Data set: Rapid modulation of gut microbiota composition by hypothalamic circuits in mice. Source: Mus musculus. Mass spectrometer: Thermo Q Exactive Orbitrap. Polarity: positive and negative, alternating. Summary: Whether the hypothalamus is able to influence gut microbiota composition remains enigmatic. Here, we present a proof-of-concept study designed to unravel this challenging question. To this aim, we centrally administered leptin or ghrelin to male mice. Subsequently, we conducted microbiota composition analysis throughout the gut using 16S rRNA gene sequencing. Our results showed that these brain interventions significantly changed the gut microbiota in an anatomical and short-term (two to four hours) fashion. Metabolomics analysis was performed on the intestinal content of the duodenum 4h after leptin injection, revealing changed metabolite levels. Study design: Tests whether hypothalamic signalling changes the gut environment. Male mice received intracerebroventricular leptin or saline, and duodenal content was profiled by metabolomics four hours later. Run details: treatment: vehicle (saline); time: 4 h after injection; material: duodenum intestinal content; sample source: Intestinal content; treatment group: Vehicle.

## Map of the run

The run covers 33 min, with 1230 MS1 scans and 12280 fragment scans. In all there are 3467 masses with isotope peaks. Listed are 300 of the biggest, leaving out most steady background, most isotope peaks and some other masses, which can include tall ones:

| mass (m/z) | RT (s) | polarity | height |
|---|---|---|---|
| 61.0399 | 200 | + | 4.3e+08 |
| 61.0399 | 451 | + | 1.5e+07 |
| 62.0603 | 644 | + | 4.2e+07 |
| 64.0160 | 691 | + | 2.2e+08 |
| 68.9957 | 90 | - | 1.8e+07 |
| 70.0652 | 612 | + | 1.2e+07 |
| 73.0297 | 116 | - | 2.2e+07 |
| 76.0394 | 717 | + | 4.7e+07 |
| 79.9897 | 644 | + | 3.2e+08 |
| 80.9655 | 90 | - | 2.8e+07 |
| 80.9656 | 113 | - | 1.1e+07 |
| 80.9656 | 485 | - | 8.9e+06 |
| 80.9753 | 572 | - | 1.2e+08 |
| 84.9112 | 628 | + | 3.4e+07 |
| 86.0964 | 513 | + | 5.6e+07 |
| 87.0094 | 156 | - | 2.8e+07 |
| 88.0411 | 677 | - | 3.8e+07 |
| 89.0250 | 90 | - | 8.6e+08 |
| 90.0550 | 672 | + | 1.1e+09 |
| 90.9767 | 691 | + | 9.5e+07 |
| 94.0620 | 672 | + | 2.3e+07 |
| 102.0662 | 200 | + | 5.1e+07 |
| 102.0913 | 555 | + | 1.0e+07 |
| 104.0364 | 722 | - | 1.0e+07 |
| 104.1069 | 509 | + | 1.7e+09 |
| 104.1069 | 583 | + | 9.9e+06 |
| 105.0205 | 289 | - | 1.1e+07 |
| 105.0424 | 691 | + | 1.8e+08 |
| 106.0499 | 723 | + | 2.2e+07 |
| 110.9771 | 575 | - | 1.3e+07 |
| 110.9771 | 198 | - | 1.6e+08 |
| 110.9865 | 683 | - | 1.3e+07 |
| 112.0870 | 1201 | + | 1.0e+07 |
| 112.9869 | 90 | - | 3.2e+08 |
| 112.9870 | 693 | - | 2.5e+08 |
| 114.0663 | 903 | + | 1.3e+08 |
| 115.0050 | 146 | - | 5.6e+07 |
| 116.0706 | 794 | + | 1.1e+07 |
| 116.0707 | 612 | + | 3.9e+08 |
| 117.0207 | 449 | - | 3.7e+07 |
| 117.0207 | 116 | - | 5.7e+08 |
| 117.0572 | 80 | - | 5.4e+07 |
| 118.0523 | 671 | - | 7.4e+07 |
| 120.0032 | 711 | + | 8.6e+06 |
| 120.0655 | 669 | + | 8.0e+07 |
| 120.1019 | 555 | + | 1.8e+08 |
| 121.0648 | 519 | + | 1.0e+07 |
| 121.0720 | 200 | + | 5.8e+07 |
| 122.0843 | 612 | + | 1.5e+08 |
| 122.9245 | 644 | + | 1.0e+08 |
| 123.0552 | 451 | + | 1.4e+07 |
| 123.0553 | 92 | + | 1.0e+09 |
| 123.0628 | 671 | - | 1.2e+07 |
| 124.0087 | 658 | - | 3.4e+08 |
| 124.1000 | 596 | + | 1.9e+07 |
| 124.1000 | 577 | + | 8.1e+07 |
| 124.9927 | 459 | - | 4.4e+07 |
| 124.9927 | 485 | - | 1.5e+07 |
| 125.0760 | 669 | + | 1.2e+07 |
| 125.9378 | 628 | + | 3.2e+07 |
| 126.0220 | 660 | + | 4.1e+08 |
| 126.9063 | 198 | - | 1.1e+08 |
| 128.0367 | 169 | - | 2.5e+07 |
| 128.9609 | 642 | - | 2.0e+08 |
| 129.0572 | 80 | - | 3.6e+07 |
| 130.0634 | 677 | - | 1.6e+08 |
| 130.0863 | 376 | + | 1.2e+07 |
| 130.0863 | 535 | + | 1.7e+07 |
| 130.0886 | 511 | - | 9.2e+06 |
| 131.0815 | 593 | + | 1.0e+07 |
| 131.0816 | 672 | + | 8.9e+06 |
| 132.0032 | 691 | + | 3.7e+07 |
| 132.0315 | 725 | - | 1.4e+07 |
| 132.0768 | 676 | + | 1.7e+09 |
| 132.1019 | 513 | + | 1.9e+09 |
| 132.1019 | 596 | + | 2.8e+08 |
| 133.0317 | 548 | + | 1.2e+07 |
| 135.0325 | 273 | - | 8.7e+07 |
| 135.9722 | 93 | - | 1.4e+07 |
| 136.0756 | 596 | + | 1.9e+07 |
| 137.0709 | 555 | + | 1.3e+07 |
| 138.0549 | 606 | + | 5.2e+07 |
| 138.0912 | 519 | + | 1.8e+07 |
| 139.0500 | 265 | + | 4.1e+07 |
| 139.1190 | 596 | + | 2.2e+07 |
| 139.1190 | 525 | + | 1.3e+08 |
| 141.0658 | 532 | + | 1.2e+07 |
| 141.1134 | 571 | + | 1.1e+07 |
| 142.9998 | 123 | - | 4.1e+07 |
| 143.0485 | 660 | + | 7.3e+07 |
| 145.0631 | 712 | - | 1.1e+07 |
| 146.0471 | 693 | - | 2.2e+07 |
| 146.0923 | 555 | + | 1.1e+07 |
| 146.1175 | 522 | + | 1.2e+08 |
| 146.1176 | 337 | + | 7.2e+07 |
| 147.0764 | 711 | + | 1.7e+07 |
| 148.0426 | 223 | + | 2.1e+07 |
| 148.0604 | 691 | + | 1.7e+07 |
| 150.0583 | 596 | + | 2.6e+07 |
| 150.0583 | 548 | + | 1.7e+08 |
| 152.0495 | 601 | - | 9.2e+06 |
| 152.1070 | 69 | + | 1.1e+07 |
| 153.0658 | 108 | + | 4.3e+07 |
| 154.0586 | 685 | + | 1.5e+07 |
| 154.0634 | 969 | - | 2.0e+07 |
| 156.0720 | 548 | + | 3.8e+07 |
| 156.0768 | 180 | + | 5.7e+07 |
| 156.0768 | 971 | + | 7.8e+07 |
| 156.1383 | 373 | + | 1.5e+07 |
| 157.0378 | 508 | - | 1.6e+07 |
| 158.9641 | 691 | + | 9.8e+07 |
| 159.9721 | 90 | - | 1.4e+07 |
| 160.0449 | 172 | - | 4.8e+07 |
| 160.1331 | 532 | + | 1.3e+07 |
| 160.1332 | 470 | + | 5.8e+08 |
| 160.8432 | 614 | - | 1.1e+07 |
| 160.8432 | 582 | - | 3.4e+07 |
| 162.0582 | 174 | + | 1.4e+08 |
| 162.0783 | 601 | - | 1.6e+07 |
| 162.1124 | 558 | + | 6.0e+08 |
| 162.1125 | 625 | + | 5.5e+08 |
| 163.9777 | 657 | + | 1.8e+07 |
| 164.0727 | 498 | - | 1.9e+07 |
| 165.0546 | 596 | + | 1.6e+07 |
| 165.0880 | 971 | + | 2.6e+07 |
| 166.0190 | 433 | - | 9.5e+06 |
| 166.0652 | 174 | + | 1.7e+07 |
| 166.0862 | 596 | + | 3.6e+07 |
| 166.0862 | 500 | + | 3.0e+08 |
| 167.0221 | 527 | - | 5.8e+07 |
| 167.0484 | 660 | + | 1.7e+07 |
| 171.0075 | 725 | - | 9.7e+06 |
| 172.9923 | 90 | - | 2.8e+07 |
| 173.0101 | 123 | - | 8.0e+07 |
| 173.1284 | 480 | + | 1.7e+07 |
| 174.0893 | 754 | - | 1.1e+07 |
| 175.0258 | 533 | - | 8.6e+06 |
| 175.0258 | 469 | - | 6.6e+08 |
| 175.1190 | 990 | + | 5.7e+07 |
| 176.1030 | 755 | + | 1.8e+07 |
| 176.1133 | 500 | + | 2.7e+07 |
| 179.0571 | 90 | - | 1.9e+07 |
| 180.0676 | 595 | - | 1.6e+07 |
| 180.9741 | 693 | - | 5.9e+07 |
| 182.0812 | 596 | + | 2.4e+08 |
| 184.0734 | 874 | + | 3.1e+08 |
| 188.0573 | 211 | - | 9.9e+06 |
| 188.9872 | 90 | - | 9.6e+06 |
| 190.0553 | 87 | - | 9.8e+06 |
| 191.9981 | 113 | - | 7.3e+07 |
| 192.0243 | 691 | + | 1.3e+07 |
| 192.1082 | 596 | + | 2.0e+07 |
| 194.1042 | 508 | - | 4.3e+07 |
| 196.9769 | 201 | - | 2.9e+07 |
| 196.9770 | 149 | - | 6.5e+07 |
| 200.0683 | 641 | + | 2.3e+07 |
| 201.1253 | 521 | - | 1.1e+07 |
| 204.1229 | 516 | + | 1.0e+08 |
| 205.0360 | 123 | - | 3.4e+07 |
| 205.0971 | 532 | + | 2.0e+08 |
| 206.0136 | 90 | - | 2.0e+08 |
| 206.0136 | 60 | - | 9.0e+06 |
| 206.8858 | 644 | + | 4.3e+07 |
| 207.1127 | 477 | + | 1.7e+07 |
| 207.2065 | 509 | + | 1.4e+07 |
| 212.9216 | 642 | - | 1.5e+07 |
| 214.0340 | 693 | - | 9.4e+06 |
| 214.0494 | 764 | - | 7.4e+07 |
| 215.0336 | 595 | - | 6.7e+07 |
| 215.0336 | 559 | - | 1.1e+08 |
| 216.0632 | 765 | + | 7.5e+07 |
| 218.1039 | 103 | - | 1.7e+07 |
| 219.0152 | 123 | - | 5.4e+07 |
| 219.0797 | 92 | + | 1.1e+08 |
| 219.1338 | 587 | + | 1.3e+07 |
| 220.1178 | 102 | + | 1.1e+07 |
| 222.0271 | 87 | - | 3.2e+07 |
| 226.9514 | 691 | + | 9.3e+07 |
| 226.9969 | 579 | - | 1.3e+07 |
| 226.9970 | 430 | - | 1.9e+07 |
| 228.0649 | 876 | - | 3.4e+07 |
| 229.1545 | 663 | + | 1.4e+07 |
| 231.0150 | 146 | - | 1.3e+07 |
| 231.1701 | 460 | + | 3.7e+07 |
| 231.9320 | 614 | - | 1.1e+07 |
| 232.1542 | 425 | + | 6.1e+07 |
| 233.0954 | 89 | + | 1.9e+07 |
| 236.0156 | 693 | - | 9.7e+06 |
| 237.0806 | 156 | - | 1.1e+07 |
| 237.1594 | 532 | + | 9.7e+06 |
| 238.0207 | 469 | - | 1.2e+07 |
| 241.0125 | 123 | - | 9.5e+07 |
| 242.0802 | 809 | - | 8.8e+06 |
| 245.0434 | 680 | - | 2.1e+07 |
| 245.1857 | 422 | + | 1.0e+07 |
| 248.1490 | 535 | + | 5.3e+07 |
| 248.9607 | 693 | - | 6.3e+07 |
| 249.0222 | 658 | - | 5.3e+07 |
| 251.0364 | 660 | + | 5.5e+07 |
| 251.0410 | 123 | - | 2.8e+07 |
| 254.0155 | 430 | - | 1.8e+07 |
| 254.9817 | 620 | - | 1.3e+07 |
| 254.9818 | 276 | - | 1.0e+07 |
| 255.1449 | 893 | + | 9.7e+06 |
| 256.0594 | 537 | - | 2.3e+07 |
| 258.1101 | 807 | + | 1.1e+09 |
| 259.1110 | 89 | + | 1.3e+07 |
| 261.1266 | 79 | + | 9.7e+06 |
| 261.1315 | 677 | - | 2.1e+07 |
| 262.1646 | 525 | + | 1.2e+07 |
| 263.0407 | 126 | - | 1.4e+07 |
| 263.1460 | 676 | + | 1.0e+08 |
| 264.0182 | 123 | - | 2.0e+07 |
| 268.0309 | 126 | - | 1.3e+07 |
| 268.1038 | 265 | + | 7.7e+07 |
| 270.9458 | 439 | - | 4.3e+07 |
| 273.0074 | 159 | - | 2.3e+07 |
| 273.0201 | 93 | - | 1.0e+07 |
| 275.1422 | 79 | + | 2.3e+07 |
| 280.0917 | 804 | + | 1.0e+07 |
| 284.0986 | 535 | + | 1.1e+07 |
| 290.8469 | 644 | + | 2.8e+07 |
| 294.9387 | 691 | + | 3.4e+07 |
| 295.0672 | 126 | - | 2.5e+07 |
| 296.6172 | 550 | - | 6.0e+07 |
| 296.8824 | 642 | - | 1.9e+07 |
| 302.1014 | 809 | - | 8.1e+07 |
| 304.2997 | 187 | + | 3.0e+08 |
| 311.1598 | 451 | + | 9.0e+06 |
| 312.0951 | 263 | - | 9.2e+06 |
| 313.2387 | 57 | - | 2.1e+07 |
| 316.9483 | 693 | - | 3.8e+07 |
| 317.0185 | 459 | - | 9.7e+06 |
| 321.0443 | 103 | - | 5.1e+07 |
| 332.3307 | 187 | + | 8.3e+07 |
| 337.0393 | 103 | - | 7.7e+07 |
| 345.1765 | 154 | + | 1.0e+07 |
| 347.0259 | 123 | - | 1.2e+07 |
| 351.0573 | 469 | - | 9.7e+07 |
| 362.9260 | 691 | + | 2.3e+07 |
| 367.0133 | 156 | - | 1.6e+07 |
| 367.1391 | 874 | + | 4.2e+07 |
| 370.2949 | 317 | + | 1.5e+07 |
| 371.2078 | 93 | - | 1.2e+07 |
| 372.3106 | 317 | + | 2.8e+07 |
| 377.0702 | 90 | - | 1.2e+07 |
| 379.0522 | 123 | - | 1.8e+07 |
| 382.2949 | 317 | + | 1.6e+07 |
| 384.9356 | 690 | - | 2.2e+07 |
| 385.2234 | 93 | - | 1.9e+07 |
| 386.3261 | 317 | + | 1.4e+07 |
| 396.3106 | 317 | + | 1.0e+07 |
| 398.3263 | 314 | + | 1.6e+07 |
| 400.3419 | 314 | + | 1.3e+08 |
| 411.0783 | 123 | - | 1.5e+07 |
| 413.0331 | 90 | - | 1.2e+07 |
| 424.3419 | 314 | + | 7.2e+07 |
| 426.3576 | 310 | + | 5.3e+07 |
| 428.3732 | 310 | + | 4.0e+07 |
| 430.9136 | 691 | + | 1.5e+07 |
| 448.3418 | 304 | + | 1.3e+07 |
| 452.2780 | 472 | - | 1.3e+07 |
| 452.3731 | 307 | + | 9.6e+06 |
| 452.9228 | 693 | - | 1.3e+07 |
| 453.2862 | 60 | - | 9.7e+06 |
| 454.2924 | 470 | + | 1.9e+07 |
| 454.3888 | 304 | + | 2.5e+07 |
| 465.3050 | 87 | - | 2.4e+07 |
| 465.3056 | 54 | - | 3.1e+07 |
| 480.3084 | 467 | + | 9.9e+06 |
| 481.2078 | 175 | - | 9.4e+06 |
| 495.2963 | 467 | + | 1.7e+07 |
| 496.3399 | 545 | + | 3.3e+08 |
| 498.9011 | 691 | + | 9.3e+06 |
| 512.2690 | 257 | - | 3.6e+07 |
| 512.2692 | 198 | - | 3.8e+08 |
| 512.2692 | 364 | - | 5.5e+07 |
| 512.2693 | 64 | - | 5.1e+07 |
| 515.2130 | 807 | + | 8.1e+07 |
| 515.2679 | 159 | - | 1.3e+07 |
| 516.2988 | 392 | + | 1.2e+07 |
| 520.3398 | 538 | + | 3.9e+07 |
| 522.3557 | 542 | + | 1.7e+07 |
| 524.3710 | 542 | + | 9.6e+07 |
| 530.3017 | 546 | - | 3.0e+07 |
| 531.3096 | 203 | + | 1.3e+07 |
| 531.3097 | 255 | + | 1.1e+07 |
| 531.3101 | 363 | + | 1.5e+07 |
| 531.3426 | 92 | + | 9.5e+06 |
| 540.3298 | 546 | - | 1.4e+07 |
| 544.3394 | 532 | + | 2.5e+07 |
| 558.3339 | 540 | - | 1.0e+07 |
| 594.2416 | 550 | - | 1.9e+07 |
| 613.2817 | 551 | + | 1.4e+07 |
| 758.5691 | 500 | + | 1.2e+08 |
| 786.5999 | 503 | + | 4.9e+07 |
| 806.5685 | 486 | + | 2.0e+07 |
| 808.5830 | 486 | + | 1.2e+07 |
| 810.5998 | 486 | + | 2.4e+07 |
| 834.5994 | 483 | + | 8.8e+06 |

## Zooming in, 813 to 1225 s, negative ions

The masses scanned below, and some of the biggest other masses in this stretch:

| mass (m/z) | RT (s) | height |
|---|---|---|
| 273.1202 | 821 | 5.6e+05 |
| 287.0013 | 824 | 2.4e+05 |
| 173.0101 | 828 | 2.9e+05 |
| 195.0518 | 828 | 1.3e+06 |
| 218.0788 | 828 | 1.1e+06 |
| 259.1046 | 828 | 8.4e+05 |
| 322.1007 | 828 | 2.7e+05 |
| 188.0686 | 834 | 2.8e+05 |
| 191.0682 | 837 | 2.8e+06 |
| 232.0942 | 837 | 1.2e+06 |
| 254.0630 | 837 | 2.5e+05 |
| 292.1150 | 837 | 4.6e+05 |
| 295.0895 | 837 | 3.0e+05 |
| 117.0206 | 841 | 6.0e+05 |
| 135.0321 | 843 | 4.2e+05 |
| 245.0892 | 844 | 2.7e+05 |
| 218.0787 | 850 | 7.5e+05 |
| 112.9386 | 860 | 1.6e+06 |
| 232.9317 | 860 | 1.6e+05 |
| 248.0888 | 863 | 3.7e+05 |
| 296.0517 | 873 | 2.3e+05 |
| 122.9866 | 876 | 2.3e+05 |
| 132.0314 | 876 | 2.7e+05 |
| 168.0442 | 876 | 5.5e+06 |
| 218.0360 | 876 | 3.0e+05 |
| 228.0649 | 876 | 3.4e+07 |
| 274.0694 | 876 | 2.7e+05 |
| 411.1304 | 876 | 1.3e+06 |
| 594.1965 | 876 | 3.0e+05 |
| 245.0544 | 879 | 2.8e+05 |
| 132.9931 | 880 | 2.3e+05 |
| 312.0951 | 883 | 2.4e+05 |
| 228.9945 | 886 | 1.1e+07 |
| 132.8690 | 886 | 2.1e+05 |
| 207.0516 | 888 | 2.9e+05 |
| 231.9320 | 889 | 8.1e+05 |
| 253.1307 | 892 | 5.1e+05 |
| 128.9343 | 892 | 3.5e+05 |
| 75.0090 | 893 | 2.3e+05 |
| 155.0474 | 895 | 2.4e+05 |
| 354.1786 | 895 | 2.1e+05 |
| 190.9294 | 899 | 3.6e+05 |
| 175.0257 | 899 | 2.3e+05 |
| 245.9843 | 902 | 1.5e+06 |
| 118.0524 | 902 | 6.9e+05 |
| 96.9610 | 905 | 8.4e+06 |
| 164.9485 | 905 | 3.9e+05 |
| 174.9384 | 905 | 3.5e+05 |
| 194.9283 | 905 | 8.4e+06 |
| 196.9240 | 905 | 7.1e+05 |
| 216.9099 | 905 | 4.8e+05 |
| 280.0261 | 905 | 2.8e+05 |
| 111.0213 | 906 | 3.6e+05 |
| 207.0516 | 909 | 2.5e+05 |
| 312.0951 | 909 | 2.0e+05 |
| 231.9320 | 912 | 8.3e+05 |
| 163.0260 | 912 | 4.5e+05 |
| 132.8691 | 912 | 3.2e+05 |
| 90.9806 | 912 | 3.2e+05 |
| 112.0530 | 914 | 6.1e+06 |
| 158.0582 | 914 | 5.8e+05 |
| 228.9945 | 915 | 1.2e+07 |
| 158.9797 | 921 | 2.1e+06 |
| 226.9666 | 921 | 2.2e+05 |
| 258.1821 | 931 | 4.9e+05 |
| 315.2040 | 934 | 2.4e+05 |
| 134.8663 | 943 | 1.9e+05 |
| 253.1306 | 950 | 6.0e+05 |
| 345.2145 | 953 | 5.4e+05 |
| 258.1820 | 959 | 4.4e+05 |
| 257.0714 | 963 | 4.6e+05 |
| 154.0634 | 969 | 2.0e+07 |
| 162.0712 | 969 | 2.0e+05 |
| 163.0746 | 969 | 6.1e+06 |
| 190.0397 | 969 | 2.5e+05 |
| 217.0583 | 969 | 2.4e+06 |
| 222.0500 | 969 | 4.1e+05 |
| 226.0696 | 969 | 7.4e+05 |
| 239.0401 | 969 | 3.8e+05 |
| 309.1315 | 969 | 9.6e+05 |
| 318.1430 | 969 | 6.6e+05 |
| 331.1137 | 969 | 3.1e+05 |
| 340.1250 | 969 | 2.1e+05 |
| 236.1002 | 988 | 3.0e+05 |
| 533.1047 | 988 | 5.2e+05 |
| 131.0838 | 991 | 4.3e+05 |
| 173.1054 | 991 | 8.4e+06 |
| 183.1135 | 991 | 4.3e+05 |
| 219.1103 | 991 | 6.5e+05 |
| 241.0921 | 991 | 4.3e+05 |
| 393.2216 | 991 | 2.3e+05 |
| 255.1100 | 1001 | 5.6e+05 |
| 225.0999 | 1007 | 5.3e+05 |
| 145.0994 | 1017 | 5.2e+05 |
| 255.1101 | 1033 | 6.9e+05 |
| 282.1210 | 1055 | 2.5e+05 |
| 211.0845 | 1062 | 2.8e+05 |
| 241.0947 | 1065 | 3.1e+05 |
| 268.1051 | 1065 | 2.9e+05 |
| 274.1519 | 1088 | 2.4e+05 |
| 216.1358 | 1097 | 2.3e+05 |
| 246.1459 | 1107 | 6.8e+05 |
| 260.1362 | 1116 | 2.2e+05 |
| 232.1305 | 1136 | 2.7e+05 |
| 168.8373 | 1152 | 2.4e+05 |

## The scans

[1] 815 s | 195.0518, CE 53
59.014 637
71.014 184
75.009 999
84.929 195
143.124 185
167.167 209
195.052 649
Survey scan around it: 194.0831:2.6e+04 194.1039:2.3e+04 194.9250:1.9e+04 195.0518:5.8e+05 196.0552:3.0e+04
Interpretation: The ion is C6H11O7-.
Fragment ions: 59.014 = C2H3O2- | 71.014 = C3H3O2- | 75.009 = C2H3O3- | 195.052 = C6H11O7- (precursor)

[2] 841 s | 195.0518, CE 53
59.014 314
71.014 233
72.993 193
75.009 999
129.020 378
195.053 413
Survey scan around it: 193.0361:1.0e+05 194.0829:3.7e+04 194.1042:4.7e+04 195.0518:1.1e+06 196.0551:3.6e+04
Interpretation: The ion is C6H11O7-.
Fragment ions: 59.014 = C2H3O2- | 71.014 = C3H3O2- | 72.993 = C2HO3- | 75.009 = C2H3O3- | 129.020 = C5H5O4- | 195.053 = C6H11O7- (precursor)

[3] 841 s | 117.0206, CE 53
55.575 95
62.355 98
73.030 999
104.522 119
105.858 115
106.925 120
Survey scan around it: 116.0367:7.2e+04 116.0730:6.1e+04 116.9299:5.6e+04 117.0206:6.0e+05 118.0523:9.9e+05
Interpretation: The ion is C5HN4-. This ion alone may not settle the call.

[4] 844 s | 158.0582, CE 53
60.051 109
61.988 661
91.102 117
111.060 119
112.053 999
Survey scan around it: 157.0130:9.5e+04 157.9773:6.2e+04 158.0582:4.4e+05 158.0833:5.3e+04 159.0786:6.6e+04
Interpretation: Best ion formula, uncertain: C3H13NO4P-. This scan alone may not settle the call.

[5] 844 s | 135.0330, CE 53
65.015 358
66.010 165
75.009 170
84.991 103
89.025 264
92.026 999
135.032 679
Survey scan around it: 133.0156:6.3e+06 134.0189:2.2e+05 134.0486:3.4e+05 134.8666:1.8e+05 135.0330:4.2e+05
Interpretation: Mass differences fit HNCO to 92.026.

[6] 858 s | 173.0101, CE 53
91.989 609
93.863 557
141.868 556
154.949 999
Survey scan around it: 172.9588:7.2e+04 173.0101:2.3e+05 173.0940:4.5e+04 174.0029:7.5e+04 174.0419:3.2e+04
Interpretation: Likely inorganic or metal-containing ion.

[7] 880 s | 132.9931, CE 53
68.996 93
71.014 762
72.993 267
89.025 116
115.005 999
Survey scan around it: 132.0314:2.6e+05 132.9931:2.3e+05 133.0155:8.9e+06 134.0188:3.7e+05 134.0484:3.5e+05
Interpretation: By mass alone: 71.014 C3H3O2-. The spectrum may be mixed.

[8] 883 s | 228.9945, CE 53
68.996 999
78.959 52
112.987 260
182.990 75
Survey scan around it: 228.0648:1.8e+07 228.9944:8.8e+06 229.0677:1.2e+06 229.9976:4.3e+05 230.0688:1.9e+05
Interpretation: Best ion formula, uncertain: C4H3F6O4-.
Fragment ions: 68.996 = CF3- | 182.990 = C3HF6O2- (loss of CH2O2)

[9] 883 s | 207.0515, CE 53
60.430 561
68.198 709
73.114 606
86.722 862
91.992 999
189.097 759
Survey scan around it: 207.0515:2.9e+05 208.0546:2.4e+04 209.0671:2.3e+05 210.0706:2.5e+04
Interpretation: Best ion formula, uncertain: C7H11O7-. This scan alone may not settle the call. Much of the strong signal is not assigned to this ion.

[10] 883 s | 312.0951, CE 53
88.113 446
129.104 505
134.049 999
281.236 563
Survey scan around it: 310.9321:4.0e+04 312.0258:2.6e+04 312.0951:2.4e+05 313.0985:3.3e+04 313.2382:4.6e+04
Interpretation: Tentatively Adenosine, Nc1ncnc2c1ncn2C1OC(CO)C(O)C1O or a related isomer (C10H13N5O4, [M+HCOO]-).

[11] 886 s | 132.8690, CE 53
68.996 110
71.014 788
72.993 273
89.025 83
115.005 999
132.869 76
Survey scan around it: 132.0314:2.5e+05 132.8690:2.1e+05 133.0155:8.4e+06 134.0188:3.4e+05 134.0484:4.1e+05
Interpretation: Not annotated. The spectrum may be mixed.

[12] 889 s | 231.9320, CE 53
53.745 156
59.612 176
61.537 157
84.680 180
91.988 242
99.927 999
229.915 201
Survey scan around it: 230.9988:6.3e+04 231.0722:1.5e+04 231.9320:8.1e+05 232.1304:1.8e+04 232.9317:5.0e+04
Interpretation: Likely inorganic or metal-containing ion. This scan alone may not settle the call.

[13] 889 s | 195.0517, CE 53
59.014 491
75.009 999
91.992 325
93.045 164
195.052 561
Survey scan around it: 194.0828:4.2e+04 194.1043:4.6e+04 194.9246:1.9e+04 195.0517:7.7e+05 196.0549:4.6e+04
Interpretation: Best ion formula, uncertain: C6H11O7-. This scan alone may not settle the call.
Fragment ions: 59.014 = C2H3O2- | 75.009 = C2H3O3- | 195.052 = C6H11O7- (precursor)

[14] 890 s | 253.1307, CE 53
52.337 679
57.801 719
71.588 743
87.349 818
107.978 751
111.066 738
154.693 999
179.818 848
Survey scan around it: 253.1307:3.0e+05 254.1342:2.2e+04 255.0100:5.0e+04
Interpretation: Best ion formula, uncertain: C11H17N4O3-. This scan alone may not settle the call. Much of the strong signal is not assigned to this ion.

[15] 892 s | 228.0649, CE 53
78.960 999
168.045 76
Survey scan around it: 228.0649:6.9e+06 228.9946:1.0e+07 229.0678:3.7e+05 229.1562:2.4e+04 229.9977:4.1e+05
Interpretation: Likely Phosphocholine, C[N+](C)(C)CCOP(=O)([O-])O (C5H14NO4P, [M+HCOO]-).
Fragment ions: 78.960 = O3P- metaphosphate
Structure candidates, most likely first: Phosphocholine, C[N+](C)(C)CCOP(=O)([O-])O as [M+HCOO]-, p=0.86 | Demanyl phosphate, CN(C)CCOP(=O)(O)O as [M+CH3COO]-, p=0.03 | other, p=0.11

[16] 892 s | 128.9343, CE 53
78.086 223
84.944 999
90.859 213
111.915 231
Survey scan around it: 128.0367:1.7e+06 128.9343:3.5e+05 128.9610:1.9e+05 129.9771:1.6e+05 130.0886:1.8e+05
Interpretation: Likely inorganic or metal-containing ion. The spectrum may be mixed.

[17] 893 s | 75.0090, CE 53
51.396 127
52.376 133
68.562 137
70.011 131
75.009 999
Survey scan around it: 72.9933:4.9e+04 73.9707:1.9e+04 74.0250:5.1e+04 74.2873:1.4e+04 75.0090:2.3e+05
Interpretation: Best ion formula, uncertain: C2H3O3-. Possibly formed in the source.

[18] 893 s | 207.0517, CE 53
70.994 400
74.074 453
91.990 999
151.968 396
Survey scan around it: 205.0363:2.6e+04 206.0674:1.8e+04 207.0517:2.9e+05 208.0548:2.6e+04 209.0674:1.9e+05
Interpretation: Best ion formula, uncertain: C7H11O7-. This scan alone may not settle the call.

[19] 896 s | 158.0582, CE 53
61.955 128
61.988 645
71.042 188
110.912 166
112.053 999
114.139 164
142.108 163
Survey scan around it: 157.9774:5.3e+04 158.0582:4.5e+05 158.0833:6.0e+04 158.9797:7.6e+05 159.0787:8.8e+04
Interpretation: Best ion formula, uncertain: C3H13NO4P-. This scan alone may not settle the call.

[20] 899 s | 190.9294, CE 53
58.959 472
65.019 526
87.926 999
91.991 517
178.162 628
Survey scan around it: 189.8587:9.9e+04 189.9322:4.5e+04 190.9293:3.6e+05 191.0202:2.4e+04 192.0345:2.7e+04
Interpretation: Likely inorganic or metal-containing ion. This scan alone may not settle the call.

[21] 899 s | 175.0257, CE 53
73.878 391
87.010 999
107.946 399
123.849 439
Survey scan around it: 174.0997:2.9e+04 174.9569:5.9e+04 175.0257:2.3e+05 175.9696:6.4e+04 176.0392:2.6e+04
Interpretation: Likely inorganic or metal-containing ion.

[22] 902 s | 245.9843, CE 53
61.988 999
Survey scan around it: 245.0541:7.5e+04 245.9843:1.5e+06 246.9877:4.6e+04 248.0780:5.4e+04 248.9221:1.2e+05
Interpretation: Ranked ion formulas (unconfirmed): C4H9NO7PS- 0.28.

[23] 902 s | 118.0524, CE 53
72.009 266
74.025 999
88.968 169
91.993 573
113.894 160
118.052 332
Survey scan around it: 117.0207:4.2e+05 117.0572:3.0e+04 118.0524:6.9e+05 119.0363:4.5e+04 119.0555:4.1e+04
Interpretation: By mass alone: 74.025 C2H4NO2-, 72.009 C2H2NO2-.

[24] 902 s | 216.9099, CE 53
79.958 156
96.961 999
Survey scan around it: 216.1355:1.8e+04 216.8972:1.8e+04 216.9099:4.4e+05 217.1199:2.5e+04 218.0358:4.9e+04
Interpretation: Likely inorganic or metal-containing ion.

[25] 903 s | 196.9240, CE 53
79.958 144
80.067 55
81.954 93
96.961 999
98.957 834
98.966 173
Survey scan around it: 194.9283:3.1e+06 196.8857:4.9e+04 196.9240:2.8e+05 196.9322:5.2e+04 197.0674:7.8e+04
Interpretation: Likely inorganic or metal-containing ion.

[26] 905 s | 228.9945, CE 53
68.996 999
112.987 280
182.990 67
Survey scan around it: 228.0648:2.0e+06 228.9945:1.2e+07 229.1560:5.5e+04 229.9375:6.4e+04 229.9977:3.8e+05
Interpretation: Best ion formula, uncertain: C4H3F6O4-.
Fragment ions: 68.996 = CF3- | 182.990 = C3HF6O2- (loss of CH2O2)

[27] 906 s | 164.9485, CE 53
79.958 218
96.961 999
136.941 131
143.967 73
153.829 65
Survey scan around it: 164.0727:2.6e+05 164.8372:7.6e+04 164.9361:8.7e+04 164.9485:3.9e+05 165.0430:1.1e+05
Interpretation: Likely inorganic or metal-containing ion. This scan alone may not settle the call.

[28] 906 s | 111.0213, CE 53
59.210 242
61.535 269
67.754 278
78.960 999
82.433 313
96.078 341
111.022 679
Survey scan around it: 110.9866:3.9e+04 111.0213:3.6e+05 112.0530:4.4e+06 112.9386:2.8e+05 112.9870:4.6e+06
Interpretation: Likely inorganic or metal-containing ion. This scan alone may not settle the call.

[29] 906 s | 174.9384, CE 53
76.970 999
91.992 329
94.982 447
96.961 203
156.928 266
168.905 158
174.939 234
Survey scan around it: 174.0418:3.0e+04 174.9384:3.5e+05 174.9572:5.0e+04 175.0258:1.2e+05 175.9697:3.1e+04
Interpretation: Likely inorganic or metal-containing ion.

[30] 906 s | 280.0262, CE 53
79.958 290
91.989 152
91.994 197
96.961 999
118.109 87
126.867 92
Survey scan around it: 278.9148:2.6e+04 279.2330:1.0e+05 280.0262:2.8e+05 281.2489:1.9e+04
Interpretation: Likely inorganic or metal-containing ion.

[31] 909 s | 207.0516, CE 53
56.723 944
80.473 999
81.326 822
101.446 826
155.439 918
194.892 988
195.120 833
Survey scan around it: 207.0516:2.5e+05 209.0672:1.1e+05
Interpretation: Best ion formula, uncertain: C7H11O7-. This scan alone may not settle the call. Much of the strong signal is not assigned to this ion.

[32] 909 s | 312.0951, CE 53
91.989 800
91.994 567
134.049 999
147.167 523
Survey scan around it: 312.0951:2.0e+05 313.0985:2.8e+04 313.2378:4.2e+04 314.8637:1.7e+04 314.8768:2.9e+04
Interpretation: The ion is C11H14N5O6-. This scan alone may not settle the call.

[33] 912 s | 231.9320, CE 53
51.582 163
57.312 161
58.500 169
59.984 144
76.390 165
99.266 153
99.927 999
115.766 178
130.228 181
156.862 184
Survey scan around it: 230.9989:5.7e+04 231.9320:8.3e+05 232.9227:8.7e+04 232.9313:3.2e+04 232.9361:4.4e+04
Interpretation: Likely inorganic or metal-containing ion. This scan alone may not settle the call.

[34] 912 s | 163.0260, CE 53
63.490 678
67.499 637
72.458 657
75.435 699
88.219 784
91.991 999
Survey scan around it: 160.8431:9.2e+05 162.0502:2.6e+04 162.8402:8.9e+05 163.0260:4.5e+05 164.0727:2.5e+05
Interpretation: Best ion formula, uncertain: C6H3N4O2-. This scan alone may not settle the call. The spectrum may be mixed.

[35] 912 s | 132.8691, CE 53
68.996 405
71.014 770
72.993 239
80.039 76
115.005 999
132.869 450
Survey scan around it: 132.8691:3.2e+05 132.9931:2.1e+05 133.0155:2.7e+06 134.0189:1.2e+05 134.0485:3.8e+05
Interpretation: Unassigned. The spectrum may be mixed.

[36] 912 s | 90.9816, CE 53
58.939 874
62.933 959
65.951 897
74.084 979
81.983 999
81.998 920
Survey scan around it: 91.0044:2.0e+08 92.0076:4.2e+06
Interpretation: Likely inorganic or metal-containing ion. The spectrum may be mixed.

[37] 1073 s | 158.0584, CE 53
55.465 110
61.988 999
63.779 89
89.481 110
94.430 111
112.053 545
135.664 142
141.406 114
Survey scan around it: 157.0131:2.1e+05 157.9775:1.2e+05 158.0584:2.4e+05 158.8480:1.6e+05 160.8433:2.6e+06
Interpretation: Best ion formula, uncertain: C3H13NO4P-. This scan alone may not settle the call.

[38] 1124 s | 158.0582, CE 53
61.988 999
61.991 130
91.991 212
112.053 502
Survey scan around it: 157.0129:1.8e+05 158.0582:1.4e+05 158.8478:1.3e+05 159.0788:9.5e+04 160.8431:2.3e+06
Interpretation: Best ion formula, uncertain: C3H13NO4P-.

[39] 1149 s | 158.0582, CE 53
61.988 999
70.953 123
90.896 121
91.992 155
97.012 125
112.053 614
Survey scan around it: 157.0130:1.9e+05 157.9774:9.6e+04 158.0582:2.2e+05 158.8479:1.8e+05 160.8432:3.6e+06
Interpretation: Best ion formula, uncertain: C3H13NO4P-.

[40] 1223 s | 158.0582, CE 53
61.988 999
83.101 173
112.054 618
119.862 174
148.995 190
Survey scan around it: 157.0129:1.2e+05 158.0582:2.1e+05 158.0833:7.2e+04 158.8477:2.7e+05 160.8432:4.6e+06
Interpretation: Best ion formula, uncertain: C3H13NO4P-. This scan alone may not settle the call.

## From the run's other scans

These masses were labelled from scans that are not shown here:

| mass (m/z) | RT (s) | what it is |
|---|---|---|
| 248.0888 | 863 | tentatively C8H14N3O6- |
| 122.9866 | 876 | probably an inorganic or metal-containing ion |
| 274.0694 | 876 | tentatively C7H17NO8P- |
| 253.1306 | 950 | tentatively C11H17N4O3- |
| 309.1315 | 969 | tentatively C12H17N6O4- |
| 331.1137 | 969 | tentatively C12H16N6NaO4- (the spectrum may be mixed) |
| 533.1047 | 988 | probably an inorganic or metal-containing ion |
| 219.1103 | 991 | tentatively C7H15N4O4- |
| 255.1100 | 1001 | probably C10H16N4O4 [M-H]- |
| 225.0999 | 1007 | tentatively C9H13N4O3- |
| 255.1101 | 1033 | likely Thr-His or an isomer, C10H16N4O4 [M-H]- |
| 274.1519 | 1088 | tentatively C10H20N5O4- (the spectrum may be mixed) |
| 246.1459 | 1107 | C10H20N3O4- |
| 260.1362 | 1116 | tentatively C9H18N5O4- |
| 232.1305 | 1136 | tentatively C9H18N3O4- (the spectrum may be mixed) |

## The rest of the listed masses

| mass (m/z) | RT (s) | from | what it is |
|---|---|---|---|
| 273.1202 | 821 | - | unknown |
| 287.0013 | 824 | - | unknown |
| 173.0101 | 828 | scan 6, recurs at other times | probably an inorganic or metal-containing ion (perhaps background, or a peak's tail) |
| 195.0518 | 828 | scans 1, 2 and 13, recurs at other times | C6H11O7- (perhaps background, or a peak's tail) |
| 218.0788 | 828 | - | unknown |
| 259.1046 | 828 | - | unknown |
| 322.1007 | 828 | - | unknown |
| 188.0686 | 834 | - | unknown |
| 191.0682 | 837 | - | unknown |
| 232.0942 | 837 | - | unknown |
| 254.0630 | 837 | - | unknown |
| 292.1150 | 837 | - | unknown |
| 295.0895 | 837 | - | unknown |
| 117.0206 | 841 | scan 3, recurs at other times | probably C5HN4- (perhaps background, or a peak's tail) |
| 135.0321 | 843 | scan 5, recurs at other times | unknown (perhaps background, or a peak's tail) |
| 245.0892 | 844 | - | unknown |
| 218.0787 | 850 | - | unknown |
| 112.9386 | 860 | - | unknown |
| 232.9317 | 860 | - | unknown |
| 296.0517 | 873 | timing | probably [M+HCOO+HCOONa]- of the molecule that gives 228.0649 (likely Phosphocholine) |
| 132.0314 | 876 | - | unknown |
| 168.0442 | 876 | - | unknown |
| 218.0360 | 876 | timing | probably [M+Cl]- of the molecule that gives 228.0649 (likely Phosphocholine) |
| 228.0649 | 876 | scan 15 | likely Phosphocholine, C5H14NO4P [M+HCOO]- |
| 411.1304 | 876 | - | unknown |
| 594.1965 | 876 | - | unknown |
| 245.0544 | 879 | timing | probably [M+NO3]- of the molecule that gives 228.0649 (likely Phosphocholine) |
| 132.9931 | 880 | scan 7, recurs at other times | unknown (perhaps background, or a peak's tail) |
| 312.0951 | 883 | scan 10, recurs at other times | tentatively Adenosine or an isomer, C10H13N5O4 [M+HCOO]- (perhaps background, or a peak's tail) |
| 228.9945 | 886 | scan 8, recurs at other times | tentatively C4H3F6O4- (perhaps background, or a peak's tail) |
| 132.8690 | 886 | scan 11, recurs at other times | unknown (perhaps background, or a peak's tail) |
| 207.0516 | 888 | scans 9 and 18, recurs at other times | tentatively C7H11O7- (the spectrum may be mixed) (perhaps background, or a peak's tail) |
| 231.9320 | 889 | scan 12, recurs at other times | probably an inorganic or metal-containing ion (perhaps background, or a peak's tail) |
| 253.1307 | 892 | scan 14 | tentatively C11H17N4O3- (the spectrum may be mixed) |
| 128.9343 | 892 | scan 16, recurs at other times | probably an inorganic or metal-containing ion (perhaps background, or a peak's tail) |
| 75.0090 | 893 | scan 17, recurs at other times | tentatively C2H3O3- (perhaps background, or a peak's tail) |
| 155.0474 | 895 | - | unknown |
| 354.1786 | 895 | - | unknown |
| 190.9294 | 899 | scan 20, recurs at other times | probably an inorganic or metal-containing ion (perhaps background, or a peak's tail) |
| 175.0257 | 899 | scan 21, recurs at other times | probably an inorganic or metal-containing ion (perhaps background, or a peak's tail) |
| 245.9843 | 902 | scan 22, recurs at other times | unknown (perhaps background, or a peak's tail) |
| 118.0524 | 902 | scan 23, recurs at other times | unknown (perhaps background, or a peak's tail) |
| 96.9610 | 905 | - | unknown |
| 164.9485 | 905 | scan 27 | probably an inorganic or metal-containing ion |
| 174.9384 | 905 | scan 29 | probably an inorganic or metal-containing ion |
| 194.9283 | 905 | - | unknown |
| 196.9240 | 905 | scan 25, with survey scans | probably an isotope peak of 194.9283 |
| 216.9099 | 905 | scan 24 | probably an inorganic or metal-containing ion |
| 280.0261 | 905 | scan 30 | probably an inorganic or metal-containing ion |
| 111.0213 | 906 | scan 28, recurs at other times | probably an inorganic or metal-containing ion (perhaps background, or a peak's tail) |
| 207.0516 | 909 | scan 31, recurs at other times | tentatively C7H11O7- (the spectrum may be mixed) (perhaps background, or a peak's tail) |
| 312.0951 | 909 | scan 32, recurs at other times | probably C11H14N5O6- (perhaps background, or a peak's tail) |
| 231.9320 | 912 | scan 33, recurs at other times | probably an inorganic or metal-containing ion (perhaps background, or a peak's tail) |
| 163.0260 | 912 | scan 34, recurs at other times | tentatively C6H3N4O2- (the spectrum may be mixed) (perhaps background, or a peak's tail) |
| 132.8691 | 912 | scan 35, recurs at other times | unknown (perhaps background, or a peak's tail) |
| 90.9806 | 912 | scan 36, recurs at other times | probably an inorganic or metal-containing ion (perhaps background, or a peak's tail) |
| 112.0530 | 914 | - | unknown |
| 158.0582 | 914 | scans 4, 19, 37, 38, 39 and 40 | tentatively C3H13NO4P- |
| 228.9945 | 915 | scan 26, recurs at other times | tentatively C4H3F6O4- (perhaps background, or a peak's tail) |
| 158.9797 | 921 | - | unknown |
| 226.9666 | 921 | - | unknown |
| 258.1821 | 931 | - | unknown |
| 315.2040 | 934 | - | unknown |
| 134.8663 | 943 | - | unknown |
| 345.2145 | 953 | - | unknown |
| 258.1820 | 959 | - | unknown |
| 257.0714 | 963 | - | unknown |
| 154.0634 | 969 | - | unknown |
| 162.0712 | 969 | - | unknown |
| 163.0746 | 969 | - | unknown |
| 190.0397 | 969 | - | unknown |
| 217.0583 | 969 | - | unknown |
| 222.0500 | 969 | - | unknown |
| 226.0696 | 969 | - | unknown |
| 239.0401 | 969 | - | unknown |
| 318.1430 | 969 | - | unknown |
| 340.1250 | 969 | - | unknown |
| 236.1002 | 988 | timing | probably [M+NO3]- of the molecule that gives 219.1103 (tentatively C6H14N4O2) |
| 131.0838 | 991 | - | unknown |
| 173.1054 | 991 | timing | probably [M-H]- of the molecule that gives 219.1103 (tentatively C6H14N4O2) |
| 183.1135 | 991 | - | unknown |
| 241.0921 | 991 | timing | probably [M-H+HCOONa]- of the molecule that gives 219.1103 (tentatively C6H14N4O2) |
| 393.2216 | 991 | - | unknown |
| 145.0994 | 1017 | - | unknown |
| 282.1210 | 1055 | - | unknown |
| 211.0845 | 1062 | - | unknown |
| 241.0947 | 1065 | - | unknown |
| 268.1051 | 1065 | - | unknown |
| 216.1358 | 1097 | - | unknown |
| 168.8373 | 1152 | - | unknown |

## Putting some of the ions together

- At 876 s, 4 masses probably come from one molecule, likely Phosphocholine (C5H14NO4P): 228.0649 [M+HCOO]-, 218.0360 [M+Cl]-, 245.0544 [M+NO3]- and 296.0517 [M+HCOO+HCOONa]-.
- At 991 s, 4 masses probably come from one molecule, C6H14N4O2: 219.1103 [M+HCOO]-, 173.1054 [M-H]-, 236.1002 [M+NO3]- and 241.0921 [M-H+HCOONa]-.